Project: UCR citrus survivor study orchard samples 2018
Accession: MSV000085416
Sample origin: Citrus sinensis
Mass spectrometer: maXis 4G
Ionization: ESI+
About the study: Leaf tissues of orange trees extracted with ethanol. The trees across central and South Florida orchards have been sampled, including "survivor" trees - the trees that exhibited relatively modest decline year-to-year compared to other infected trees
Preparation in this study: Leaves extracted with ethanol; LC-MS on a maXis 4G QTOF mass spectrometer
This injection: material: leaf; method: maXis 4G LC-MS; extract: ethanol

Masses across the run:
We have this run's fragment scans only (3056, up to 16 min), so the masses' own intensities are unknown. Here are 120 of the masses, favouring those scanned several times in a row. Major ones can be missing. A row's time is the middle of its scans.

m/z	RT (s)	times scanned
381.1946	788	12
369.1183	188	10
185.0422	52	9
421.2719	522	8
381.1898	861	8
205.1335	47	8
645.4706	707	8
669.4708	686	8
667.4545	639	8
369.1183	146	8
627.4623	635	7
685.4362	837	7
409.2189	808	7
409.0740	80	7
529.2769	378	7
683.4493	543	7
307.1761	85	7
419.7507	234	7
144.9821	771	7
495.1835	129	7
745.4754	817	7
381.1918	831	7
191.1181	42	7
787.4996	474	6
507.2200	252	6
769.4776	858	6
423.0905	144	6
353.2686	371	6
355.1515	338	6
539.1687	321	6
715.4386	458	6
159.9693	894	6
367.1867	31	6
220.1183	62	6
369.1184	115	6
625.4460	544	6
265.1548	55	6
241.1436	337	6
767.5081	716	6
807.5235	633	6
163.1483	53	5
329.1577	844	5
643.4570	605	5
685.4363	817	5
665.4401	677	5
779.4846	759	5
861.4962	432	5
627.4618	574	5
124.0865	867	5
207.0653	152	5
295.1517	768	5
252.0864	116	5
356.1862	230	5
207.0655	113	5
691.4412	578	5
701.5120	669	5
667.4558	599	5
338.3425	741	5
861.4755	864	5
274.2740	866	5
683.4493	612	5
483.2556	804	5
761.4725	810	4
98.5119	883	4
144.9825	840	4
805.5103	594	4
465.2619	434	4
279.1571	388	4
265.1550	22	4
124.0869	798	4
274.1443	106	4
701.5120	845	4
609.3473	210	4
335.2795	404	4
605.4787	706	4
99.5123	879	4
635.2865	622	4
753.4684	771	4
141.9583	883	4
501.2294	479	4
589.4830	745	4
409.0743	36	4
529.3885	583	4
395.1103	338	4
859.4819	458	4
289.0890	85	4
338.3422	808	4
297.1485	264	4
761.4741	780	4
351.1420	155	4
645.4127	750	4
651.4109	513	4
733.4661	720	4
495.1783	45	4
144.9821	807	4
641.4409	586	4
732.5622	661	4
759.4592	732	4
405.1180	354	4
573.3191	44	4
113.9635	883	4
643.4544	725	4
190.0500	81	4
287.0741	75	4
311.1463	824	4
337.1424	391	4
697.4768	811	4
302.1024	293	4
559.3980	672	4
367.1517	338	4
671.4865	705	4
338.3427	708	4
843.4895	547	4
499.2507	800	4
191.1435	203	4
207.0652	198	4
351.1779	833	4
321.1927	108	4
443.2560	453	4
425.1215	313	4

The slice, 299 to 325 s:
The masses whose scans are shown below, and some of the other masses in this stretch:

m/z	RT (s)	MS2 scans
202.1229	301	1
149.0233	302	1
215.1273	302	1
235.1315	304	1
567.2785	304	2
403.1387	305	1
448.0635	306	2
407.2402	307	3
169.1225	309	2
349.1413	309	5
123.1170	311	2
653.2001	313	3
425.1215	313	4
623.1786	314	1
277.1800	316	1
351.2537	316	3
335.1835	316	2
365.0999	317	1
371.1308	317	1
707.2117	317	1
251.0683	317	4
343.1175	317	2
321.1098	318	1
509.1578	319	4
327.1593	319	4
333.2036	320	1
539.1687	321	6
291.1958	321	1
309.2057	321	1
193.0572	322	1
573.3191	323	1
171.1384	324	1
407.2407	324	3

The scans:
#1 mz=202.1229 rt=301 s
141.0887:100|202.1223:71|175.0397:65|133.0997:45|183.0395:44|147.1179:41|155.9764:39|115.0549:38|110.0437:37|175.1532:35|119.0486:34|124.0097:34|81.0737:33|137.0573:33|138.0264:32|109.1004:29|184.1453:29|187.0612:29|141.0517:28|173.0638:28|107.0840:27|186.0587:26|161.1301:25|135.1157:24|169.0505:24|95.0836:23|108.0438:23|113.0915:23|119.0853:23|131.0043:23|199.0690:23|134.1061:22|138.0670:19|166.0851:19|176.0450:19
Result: Fragments with one fitting formula: 119.0853 C9H11+, 115.0549 C9H7+, 109.1004 C8H13+. No confident formula. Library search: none.

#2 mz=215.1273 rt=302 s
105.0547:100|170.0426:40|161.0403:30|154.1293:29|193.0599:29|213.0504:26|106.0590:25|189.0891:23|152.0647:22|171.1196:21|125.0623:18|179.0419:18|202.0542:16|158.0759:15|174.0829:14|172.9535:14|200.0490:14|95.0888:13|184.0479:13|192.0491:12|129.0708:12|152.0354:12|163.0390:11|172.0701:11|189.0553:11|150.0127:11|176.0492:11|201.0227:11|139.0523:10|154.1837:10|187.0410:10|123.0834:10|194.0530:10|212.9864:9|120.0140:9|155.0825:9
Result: Fragments with one fitting formula: 105.0547 C4H9O3+. No confident formula. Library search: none.

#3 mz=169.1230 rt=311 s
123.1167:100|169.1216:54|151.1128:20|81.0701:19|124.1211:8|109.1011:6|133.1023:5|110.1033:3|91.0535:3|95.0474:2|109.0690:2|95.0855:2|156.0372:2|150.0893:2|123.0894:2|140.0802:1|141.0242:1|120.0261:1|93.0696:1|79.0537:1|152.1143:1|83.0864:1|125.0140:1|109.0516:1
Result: Neutral losses: H2O to 151.1128, CH2O2 to 123.1167. C10H17O2+; most likely C10H16O2 as [M+H]+. No structure assigned. A better scan would help confirm this. Estimated probability 0.92.
Chance of each structure for C10H16O2 [M+H]+:
0.28 Geranic acid, CC(C)=CCCC(C)=CC(=O)O
0.09 Chrysanthemic acid, CC(C)=CC1C(C(=O)O)C1(C)C
0.08 CC1COC(=O)C2C(C)CCC12
0.04 1,2,5,6-Tetrahydrocuminic acid, CC(C)C1=CCC(C(=O)O)CC1
0.51 not listed

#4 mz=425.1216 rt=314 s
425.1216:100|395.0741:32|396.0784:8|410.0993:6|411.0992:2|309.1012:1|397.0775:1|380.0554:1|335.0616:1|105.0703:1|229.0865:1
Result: [M+Na]+ of C21H22O8, probably Nobiletin, COc1ccc(-c2cc(=O)c3c(OC)c(OC)c(OC)c(OC)c3o2)cc1OC. Estimated probability 0.72. Likely class: Flavonoids.
Chance of each structure for C21H22O8 [M+Na]+:
0.72 Nobiletin, COc1ccc(-c2cc(=O)c3c(OC)c(OC)c(OC)c(OC)c3o2)cc1OC
0.28 not listed

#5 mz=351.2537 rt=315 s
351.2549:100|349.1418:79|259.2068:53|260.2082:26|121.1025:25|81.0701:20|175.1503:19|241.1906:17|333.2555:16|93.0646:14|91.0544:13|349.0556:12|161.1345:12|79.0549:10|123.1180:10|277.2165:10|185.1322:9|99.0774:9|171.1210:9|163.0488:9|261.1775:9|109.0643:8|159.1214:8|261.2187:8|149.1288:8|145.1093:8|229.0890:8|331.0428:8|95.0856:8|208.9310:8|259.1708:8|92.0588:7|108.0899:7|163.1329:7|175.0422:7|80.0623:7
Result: Best ion formula, uncertain: C21H35O4+.

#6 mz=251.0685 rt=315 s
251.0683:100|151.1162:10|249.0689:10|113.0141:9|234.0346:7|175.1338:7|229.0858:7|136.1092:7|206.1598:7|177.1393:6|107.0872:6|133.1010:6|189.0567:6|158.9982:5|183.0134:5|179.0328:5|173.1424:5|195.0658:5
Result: Composition C14H12NaO3+; not identified further. This ion alone may not settle the call.

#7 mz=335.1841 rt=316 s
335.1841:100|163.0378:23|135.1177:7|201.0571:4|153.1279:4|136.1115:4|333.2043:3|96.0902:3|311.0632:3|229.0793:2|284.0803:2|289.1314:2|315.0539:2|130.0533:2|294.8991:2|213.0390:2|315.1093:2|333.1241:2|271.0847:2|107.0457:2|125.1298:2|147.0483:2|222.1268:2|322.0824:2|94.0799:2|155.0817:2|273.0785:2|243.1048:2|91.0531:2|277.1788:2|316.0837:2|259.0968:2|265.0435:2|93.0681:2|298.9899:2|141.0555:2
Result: Best ion formula, uncertain: C17H28NaO5+. A better scan would help confirm this.

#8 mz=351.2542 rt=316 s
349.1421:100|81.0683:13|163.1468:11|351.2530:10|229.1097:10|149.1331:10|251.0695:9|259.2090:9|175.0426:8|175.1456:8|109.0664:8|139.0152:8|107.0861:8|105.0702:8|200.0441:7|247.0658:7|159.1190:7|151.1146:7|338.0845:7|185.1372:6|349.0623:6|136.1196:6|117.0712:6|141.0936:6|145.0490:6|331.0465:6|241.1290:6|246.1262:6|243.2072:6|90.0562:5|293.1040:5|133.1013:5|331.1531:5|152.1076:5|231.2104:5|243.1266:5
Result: Composition C21H35O4+; not identified further. A better scan would help confirm this. Much of the strong signal is not assigned to this ion.

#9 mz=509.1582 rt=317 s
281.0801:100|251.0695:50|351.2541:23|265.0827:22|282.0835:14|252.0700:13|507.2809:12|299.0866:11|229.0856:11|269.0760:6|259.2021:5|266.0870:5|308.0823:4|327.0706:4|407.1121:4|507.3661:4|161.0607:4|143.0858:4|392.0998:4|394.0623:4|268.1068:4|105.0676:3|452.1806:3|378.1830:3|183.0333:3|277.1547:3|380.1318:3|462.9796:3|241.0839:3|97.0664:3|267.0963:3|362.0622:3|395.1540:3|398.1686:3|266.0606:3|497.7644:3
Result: Likely metal adduct ion. Estimated probability 0.57.

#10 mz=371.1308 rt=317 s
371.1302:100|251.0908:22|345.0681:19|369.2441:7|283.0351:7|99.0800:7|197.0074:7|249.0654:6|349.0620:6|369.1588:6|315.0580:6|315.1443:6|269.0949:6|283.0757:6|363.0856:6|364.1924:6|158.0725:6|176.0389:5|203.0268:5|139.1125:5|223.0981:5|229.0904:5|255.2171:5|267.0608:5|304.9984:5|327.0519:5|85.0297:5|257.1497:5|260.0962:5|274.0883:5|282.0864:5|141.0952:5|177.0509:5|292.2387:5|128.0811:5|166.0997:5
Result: Fragments with one fitting formula: 139.1125 C9H15O+, 128.0811 C5H10N3O+. No confident formula. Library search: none.

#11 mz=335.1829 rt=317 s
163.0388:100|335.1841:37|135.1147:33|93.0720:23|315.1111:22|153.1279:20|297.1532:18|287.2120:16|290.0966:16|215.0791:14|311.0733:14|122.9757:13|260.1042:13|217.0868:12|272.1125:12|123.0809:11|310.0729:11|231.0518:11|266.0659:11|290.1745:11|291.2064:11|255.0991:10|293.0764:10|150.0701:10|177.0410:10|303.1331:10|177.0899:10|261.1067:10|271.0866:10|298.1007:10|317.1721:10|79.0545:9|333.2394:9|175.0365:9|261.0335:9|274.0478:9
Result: Best ion formula, uncertain: C17H28NaO5+.

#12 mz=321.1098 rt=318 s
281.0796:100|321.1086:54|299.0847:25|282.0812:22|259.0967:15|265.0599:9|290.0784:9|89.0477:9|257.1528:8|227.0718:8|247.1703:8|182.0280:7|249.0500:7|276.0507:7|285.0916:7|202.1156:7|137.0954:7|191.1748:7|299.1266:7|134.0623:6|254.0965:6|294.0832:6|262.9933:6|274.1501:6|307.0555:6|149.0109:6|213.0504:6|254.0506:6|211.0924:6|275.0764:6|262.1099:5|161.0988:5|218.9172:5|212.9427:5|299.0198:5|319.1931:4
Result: Best ion formula, uncertain: C18H18NaO4+. A better scan would help confirm this.

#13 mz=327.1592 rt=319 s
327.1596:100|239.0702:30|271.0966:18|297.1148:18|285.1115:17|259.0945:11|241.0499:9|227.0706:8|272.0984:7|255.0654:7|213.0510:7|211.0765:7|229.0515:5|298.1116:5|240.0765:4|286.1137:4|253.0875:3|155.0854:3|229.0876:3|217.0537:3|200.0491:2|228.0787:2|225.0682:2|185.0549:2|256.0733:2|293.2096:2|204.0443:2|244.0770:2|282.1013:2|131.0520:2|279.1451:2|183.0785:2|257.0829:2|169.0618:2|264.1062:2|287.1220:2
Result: Neutral losses: C3H6 to 285.1115, C4H8 to 271.0966. Composition C20H23O4+; not identified further. A better scan would help confirm this. Estimated probability 0.96.

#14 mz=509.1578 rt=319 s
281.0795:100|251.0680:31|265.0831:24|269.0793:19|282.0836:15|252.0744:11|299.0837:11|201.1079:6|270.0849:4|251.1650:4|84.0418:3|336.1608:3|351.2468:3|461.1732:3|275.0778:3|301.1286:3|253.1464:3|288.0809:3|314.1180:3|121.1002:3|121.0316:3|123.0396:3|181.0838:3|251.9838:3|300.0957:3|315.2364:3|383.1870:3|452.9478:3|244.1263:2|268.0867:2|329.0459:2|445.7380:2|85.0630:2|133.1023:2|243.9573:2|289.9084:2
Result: Likely metal adduct ion. Estimated probability 0.57.

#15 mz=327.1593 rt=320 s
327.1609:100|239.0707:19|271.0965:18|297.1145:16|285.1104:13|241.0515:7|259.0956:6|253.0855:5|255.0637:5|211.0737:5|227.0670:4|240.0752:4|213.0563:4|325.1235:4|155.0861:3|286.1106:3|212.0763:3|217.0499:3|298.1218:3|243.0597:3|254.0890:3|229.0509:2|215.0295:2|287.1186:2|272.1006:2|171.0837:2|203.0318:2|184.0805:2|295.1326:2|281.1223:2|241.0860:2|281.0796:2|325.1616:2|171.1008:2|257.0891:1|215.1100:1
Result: Neutral losses: C4H8 to 271.0965, C5H8 to 259.0956. Composition C20H23O4+; not identified further. A better scan would help confirm this. Estimated probability 0.96.

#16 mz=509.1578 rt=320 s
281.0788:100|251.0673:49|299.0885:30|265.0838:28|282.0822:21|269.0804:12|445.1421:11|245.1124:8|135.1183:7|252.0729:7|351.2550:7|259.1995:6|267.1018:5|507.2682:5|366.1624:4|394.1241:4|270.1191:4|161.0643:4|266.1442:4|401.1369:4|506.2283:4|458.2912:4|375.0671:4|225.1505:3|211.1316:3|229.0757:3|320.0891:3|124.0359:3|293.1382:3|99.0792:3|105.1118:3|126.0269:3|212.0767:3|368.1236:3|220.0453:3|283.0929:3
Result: Likely metal adduct ion. Estimated probability 0.57.

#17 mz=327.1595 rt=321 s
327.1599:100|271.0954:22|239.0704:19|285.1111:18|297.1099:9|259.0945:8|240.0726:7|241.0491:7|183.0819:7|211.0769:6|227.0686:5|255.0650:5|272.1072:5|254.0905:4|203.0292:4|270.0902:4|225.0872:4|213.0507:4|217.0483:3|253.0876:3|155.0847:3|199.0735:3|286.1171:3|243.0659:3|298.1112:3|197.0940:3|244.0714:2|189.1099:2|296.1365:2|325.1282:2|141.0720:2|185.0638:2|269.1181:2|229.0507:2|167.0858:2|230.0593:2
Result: Neutral losses: C3H6 to 285.1111, C4H8 to 271.0954. Composition C20H23O4+; not identified further. A better scan would help confirm this.

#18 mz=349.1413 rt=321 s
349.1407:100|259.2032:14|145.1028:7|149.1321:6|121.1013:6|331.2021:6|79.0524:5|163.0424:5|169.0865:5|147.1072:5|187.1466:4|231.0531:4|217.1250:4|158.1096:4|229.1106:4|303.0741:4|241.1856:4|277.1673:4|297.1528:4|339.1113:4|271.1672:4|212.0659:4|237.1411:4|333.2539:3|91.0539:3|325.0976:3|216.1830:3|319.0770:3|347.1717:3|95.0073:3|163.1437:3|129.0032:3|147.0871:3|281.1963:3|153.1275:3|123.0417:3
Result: Best ion formula, uncertain: C20H22NaO4+.

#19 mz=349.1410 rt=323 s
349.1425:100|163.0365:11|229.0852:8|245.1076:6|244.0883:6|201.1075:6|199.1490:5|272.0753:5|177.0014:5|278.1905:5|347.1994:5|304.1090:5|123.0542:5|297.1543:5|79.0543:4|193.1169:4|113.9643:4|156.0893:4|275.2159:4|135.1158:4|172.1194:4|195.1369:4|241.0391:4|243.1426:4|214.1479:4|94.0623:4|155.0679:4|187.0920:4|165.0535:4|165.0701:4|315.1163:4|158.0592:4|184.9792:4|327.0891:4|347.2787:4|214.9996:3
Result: Best ion formula, uncertain: C20H22NaO4+. A better scan would help confirm this.

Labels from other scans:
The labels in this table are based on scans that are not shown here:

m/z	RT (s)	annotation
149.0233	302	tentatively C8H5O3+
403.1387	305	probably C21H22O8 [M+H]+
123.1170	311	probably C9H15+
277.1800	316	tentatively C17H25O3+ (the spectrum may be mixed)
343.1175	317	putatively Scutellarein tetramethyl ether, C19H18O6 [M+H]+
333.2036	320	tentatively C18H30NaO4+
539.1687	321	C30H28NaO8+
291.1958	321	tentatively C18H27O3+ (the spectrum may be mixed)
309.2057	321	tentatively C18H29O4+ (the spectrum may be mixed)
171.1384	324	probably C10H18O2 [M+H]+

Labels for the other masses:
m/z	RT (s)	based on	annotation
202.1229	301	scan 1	unknown
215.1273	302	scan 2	unknown
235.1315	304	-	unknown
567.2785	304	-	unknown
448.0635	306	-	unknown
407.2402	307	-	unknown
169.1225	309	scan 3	probably C10H16O2 [M+H]+
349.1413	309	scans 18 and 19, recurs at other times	tentatively C20H22NaO4+ (perhaps background, or a peak's tail)
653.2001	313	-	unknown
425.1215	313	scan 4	likely Nobiletin, C21H22O8 [M+Na]+
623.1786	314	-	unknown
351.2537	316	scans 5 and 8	tentatively C21H35O4+
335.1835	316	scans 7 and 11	tentatively C17H28NaO5+
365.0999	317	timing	probably [M+Na]+ of the molecule that gives 343.1175 (putatively Scutellarein tetramethyl ether)
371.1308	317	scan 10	unknown
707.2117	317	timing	probably [2M+Na]+ of the molecule that gives 343.1175 (putatively Scutellarein tetramethyl ether)
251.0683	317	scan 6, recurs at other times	probably C14H12NaO3+ (perhaps background, or a peak's tail)
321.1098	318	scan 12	tentatively C18H18NaO4+
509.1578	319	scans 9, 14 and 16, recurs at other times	probably a metal adduct ion (perhaps background, or a peak's tail)
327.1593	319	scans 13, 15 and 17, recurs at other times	probably C20H23O4+ (perhaps background, or a peak's tail)
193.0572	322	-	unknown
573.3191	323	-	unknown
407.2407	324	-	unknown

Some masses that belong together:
- At 317 s, 3 masses probably come from one molecule, putatively Scutellarein tetramethyl ether (C19H18O6): 343.1175 [M+H]+, 365.0999 [M+Na]+ and 707.2117 [2M+Na]+.